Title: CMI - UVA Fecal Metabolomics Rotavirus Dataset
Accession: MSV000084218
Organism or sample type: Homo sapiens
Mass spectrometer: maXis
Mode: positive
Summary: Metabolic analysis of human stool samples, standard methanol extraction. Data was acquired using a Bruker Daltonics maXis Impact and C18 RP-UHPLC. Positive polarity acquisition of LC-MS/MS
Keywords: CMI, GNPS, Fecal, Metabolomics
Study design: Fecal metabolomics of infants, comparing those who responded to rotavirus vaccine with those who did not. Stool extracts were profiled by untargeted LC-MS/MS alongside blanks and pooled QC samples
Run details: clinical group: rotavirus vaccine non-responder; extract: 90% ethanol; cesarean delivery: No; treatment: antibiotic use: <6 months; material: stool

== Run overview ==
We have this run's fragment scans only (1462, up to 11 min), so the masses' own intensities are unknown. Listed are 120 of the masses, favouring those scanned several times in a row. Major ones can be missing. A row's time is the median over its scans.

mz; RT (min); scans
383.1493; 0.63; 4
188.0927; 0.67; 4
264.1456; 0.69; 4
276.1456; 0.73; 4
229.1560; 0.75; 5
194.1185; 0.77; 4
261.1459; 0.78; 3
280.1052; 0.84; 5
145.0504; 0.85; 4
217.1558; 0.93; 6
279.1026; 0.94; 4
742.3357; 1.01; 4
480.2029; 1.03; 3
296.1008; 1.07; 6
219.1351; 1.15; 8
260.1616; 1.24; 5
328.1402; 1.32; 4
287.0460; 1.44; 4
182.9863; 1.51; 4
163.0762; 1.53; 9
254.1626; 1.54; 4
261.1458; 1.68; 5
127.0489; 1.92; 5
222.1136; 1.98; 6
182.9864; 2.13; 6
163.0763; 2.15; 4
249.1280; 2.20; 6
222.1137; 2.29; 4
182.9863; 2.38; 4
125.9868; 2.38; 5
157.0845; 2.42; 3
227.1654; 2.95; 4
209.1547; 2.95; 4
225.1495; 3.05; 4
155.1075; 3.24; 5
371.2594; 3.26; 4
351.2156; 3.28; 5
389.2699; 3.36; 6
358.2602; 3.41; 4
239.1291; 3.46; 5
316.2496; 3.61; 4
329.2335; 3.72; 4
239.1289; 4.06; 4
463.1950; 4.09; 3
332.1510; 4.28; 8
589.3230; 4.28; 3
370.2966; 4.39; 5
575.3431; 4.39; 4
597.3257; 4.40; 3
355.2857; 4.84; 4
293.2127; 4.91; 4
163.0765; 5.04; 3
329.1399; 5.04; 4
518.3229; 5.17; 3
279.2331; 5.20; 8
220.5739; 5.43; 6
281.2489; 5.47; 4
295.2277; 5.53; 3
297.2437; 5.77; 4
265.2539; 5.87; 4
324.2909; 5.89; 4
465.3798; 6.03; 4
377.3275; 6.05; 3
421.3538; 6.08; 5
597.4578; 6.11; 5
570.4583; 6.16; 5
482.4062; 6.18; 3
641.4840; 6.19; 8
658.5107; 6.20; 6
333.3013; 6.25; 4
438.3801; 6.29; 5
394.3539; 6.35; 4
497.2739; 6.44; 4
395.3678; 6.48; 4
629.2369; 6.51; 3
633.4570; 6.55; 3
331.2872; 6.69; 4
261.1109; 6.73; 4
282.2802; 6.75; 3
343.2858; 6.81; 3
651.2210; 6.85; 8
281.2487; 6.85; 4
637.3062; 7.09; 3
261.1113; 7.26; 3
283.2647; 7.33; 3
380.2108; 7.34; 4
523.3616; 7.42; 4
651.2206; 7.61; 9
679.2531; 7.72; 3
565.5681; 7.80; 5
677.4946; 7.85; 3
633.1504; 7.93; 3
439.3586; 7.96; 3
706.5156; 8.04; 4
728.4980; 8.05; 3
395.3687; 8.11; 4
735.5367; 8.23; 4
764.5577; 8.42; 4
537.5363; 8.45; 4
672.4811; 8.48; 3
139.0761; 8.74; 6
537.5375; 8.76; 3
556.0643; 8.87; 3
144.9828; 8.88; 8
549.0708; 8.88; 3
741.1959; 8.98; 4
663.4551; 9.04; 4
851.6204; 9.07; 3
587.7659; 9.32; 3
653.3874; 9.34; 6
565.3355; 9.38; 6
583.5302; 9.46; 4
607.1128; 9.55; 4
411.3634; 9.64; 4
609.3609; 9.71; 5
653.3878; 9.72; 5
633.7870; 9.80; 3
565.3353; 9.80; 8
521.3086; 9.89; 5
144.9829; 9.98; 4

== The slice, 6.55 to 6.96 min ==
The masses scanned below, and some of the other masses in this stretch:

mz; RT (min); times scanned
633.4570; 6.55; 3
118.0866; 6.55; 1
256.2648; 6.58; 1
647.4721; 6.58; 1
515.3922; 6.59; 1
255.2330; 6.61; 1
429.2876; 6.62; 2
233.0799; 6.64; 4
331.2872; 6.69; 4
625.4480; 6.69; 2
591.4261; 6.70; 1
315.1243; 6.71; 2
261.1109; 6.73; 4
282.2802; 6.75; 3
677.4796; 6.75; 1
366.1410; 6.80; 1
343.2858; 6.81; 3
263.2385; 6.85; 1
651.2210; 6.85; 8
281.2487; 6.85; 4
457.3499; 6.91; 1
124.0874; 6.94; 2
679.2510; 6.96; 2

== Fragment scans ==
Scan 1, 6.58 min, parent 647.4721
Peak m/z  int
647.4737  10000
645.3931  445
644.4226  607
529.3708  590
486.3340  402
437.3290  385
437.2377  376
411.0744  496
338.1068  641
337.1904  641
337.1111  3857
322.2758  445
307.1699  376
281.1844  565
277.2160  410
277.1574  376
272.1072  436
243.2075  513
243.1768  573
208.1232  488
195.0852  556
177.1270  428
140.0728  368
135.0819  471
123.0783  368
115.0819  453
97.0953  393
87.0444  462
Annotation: By mass alone: 87.0444 C4H7O2+.

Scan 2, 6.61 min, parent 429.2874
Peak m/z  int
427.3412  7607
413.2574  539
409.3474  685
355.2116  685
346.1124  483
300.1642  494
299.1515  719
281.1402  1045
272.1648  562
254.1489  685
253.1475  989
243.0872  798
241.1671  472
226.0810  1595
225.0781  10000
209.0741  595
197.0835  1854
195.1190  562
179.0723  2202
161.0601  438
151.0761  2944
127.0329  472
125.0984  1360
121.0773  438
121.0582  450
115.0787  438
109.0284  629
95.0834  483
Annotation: By mass alone: 151.0761 C9H11O2+, 109.0284 C6H5O2+.

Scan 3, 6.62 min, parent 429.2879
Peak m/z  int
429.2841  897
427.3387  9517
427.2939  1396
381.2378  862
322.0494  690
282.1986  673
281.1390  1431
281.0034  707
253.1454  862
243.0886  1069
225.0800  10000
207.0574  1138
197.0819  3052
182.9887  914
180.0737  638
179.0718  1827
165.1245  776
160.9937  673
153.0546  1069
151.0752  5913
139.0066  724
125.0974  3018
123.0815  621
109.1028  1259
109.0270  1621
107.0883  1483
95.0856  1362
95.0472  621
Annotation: By mass alone: 153.0546 C8H9O3+, 95.0856 C7H11+.

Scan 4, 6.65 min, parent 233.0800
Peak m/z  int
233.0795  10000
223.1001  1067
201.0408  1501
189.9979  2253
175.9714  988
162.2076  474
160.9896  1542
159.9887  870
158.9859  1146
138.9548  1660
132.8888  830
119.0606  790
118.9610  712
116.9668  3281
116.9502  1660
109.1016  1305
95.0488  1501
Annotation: By mass alone: 109.1016 C8H13+.

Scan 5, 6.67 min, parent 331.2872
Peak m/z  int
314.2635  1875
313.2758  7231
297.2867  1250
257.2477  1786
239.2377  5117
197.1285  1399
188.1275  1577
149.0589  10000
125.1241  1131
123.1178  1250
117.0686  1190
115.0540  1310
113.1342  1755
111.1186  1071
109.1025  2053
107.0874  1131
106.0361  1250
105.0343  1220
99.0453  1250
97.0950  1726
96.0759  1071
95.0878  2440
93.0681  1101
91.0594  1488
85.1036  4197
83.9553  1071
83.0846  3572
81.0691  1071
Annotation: Composition C19H39O4+; not identified further. This scan alone may not settle the call.

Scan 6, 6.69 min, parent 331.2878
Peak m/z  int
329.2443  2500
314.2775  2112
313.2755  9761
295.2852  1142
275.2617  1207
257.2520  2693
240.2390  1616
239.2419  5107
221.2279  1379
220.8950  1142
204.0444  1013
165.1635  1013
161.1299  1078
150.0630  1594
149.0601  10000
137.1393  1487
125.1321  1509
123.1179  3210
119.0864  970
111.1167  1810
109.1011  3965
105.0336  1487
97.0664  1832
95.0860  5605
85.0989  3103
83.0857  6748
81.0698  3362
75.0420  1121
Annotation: By mass alone: 119.0864 C9H11+, 111.1167 C8H15+, 109.1011 C8H13+, 95.0860 C7H11+, 83.0857 C6H11+, 81.0698 C6H9+.

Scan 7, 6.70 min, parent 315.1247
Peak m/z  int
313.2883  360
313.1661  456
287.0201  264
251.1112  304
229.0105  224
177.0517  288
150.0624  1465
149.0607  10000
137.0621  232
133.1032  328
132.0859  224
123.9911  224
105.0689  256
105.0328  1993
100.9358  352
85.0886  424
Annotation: C18H19O5+; most likely C18H18O5 as [M+H]+. No structure assigned. This scan alone may not settle the call. Estimated probability 0.84.
Structure candidates for C18H18O5 [M+H]+, most likely first: Diethylene glycol dibenzoate, O=C(OCCOCCOC(=O)c1ccccc1)c1ccccc1: 0.40 | none of these: 0.60
Assigned peaks: 105.0328 = C7H5O+ | 149.0607 = C9H9O2+

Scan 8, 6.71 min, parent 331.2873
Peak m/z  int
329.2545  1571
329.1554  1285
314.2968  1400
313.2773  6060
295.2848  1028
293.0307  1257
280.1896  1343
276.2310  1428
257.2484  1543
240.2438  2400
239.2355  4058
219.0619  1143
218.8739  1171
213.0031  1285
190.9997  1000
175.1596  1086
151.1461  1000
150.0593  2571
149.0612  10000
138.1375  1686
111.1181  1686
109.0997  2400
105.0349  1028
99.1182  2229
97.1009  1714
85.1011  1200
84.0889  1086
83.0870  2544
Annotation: Losses from the precursor: H2O to 313.2773. By mass alone: 97.1009 C7H13+, 85.1011 C6H13+.

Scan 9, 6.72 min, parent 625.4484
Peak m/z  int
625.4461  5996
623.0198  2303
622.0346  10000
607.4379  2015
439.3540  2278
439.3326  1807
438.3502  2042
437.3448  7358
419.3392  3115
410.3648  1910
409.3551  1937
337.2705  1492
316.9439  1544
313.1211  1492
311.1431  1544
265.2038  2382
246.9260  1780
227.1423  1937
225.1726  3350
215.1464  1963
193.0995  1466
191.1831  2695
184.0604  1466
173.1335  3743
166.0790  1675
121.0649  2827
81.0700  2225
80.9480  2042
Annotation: Losses from the precursor: H2O to 607.4379. By mass alone: 173.1335 C13H17+, 121.0649 C8H9O+, 81.0700 C6H9+.

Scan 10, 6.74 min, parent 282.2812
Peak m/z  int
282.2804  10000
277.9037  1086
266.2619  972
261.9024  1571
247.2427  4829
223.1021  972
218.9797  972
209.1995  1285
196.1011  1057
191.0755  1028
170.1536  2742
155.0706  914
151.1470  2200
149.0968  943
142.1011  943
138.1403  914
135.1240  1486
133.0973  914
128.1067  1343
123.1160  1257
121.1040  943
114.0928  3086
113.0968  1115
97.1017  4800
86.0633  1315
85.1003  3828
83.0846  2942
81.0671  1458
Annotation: Ion formula probably C18H36NO+.

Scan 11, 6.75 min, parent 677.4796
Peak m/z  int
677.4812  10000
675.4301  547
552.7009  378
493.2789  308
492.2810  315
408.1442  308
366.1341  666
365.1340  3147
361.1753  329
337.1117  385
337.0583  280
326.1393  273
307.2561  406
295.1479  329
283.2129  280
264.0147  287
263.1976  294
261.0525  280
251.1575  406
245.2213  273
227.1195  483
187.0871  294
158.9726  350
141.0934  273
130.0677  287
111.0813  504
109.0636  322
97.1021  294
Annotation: By mass alone: 111.0813 C7H11O+.

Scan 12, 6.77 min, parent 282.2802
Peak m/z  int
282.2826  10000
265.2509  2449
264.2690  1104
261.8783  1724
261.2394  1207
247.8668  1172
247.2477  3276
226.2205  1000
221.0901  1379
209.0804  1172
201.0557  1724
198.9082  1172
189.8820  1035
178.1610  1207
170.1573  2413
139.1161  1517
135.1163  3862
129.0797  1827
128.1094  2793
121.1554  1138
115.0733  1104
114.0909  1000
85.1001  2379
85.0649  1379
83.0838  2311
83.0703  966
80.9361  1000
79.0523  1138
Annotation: Losses from the precursor: H2O to 264.2690. By mass alone: 85.0649 C5H9O+.

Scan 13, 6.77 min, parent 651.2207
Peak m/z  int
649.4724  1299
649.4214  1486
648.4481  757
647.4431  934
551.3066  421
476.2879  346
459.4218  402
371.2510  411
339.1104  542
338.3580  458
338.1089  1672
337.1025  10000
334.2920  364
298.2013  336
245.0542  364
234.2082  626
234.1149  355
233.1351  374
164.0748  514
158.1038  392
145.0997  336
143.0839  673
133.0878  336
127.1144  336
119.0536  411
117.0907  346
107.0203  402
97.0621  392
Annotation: Composition C36H36NaO10+; not identified further. This scan alone may not settle the call. Estimated probability 0.95.
Assigned peaks: 338.1089 = C27H14+•

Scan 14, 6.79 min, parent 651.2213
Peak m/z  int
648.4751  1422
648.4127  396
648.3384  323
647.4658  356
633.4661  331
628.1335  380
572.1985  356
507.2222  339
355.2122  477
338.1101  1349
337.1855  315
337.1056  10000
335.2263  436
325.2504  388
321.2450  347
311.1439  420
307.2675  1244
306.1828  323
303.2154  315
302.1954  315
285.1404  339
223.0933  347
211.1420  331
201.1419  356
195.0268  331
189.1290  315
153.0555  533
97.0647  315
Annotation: Composition C36H36NaO10+; not identified further. This scan alone may not settle the call. Estimated probability 0.96.
Assigned peaks: 153.0555 = C8H9O3+ | 311.1439 = C23H19O+ | 337.1056 = C18H18NaO5+

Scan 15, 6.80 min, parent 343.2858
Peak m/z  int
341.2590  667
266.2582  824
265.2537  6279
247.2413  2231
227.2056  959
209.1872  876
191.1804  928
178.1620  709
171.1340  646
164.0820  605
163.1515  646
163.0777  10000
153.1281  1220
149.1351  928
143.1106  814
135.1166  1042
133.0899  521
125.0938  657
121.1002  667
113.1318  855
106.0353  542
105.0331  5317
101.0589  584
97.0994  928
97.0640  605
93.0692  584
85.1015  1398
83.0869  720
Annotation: C20H39O4+; most likely C20H38O4 as [M+H]+. No structure assigned. This scan alone may not settle the call. Estimated probability 0.86.
Assigned peaks: 85.1015 = C6H13+ | 93.0692 = C7H9+ | 105.0331 = C7H5O+ | 113.1318 = C8H17+ | 135.1166 = C10H15+ | 153.1281 = C10H17O+ | 265.2537 = C18H33O+

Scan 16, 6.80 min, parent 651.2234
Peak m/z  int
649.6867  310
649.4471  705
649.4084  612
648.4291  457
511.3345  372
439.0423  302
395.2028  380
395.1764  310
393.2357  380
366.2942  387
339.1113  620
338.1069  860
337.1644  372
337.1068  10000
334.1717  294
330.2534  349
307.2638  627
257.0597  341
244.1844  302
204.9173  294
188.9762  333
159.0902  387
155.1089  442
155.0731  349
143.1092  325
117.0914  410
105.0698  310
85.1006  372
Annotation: Ion formula probably C36H36NaO10+. Estimated probability 0.53.
Assigned peaks: 117.0914 = C6H13O2+

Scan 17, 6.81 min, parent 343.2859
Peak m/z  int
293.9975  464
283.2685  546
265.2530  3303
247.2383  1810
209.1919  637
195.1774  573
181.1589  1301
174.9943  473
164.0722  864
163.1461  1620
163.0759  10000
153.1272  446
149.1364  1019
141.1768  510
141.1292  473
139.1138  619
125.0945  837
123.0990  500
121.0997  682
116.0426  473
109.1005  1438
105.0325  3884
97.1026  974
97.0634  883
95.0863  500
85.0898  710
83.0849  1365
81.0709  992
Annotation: Composition C20H39O4+; not identified further. This scan alone may not settle the call.

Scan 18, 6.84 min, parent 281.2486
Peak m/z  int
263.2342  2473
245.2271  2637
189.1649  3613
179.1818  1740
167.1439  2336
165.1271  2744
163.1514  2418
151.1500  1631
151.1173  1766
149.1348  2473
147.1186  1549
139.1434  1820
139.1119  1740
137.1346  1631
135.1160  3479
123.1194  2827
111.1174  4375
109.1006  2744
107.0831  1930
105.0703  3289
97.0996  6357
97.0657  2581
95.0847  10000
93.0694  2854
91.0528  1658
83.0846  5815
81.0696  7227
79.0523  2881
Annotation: Composition C18H33O2+; not identified further. This scan alone may not settle the call.

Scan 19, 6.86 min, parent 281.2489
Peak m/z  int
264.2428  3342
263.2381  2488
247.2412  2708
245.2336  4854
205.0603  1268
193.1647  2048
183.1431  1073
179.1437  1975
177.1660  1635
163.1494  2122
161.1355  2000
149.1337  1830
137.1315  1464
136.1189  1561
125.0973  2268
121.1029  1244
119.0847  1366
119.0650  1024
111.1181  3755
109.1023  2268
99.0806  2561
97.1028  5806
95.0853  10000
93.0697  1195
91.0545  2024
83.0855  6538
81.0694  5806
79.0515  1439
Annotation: Composition C18H33O2+; not identified further. This scan alone may not settle the call. Estimated probability 0.98.
Assigned peaks: 81.0694 = C6H9+ | 83.0855 = C6H11+ | 91.0545 = C7H7+ | 93.0697 = C7H9+ | 95.0853 = C7H11+ | 99.0806 = C6H11O+ | 109.1023 = C8H13+ | 111.1181 = C8H15+ | 125.0973 = C8H13O+ | 149.1337 = C11H17+ | 163.1494 = C12H19+ | 179.1437 = C12H19O+ | 263.2381 = C18H31O+

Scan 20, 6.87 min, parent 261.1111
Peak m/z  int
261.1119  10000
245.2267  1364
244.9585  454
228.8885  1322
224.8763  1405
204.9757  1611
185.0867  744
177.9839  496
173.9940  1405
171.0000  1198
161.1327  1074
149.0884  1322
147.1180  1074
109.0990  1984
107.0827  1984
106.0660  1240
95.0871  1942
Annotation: Ion formula probably C13H18NaO4+.

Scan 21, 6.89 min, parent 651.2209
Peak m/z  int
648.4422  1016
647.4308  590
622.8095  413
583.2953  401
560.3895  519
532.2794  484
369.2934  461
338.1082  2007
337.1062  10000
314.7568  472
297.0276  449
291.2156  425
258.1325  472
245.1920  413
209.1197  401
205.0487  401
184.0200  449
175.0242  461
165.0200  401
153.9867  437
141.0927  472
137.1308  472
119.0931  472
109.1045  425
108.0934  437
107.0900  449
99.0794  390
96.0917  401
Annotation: Ion formula probably C36H36NaO10+. This scan alone may not settle the call. Estimated probability 0.78.
Assigned peaks: 175.0242 = C6H7O6+ | 337.1062 = C18H18NaO5+

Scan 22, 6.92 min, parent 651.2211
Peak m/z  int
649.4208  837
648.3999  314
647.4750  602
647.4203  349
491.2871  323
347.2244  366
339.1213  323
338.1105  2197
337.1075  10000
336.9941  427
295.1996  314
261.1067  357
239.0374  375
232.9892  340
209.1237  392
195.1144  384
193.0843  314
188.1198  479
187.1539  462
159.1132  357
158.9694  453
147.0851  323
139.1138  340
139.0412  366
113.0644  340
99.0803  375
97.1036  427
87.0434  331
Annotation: Ion formula probably C36H36NaO10+. This scan alone may not settle the call. Estimated probability 0.78.
Assigned peaks: 337.1075 = C20H17O5+

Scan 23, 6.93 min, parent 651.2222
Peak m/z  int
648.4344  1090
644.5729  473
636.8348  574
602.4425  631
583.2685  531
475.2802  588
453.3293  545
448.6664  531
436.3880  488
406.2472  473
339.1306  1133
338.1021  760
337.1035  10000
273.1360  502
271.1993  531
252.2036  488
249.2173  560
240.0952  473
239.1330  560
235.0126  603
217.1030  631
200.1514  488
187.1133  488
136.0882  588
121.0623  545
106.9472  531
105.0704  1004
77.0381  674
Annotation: Ion formula probably C36H36NaO10+.

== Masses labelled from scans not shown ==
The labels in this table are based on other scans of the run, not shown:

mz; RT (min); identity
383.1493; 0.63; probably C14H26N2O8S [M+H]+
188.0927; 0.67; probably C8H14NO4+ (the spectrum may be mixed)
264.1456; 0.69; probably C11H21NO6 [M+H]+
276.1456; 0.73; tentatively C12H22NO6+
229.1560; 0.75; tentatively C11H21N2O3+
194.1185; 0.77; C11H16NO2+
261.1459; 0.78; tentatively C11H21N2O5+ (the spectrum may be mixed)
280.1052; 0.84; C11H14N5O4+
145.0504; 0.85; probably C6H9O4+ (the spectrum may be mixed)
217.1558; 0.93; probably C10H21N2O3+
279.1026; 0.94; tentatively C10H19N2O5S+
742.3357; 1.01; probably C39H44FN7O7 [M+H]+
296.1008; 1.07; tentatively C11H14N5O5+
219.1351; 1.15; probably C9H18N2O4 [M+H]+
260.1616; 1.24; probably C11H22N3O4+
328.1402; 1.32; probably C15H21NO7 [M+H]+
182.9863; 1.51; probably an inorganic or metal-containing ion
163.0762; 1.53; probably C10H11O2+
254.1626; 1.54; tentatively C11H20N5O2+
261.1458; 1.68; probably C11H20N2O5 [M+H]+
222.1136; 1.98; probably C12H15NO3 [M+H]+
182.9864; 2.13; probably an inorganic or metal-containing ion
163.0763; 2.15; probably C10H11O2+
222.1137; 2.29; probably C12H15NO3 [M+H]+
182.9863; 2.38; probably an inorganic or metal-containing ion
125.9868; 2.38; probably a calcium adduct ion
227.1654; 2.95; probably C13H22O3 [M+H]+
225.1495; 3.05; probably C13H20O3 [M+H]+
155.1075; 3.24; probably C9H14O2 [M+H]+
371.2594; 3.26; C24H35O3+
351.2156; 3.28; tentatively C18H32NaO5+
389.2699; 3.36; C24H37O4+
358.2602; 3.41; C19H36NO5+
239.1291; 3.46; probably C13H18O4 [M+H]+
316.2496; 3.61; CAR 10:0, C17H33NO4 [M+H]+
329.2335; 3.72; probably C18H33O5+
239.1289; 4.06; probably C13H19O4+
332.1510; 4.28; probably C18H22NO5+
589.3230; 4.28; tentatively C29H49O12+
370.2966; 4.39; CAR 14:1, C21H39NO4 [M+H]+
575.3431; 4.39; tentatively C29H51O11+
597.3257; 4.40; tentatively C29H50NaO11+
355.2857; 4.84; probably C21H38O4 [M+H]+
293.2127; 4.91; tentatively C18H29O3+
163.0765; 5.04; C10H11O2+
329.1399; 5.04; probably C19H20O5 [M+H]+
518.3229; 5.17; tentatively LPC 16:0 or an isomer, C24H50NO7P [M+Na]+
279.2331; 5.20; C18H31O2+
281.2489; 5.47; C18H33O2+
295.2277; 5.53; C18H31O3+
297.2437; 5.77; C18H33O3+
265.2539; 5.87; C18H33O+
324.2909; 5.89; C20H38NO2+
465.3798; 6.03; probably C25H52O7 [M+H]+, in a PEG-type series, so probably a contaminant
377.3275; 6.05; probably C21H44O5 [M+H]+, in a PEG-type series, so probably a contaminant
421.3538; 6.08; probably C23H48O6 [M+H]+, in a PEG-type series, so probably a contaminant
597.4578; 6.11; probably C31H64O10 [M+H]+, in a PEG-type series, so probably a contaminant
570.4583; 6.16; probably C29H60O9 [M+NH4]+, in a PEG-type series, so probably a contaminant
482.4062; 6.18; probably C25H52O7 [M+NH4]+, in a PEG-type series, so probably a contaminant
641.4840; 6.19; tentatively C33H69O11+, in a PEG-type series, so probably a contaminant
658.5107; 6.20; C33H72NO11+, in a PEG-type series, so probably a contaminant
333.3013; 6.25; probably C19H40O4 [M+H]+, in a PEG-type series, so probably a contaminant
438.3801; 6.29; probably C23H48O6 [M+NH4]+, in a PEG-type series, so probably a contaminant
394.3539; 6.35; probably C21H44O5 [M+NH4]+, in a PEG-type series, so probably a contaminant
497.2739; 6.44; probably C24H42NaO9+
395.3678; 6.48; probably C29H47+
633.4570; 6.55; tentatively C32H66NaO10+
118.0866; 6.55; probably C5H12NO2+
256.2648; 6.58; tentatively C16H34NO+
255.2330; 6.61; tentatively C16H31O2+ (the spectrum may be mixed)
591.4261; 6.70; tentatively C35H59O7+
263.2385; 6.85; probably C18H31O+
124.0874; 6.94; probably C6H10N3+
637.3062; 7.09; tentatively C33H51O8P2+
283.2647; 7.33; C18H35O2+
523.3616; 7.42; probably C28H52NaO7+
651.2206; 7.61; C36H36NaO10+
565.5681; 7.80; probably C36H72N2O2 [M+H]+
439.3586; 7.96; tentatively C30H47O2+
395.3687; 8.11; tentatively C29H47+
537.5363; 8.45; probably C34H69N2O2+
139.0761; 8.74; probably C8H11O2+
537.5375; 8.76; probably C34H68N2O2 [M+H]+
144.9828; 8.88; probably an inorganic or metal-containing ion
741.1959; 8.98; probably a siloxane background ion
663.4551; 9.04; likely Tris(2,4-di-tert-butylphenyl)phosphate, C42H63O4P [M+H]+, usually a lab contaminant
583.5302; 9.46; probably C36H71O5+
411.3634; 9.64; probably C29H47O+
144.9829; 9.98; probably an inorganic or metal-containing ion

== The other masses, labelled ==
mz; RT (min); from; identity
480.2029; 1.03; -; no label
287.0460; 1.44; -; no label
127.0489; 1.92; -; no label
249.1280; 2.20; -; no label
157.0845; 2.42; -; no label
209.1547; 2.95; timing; probably [M+H-H2O]+ of the molecule that gives 227.1654 (C13H22O3)
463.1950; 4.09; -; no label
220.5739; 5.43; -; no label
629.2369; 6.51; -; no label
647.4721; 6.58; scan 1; no label
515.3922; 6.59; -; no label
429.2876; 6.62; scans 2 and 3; no label
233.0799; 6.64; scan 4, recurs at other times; no label (perhaps background, or a peak's tail)
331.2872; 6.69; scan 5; probably C19H39O4+
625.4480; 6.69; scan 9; no label
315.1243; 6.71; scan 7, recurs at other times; probably C18H18O5 [M+H]+ (perhaps background, or a peak's tail)
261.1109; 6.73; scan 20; tentatively C13H18NaO4+
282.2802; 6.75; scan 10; tentatively C18H36NO+
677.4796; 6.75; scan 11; no label
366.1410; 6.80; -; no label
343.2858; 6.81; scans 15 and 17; probably C20H38O4 [M+H]+
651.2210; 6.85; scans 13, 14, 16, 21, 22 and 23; probably C36H36NaO10+
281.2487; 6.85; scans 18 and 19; probably C18H33O2+
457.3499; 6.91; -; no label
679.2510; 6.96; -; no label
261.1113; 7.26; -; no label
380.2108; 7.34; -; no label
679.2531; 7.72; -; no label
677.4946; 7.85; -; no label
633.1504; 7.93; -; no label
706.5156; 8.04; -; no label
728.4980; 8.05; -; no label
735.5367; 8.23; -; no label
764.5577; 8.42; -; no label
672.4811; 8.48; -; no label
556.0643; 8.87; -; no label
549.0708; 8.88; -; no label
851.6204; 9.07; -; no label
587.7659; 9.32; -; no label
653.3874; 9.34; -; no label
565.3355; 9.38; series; likely an ethoxylated polymer, in a series with steps of C2H4O
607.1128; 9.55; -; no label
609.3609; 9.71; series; likely an ethoxylated polymer, in a series with steps of C2H4O
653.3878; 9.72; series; likely an ethoxylated polymer, in a series with steps of C2H4O
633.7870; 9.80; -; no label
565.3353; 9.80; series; likely an ethoxylated polymer, in a series with steps of C2H4O
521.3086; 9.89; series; likely an ethoxylated polymer, in a series with steps of C2H4O

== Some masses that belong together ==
- At 2.95 min, 2 masses probably come from one molecule, C13H22O3: 227.1654 [M+H]+ and 209.1547 [M+H-H2O]+.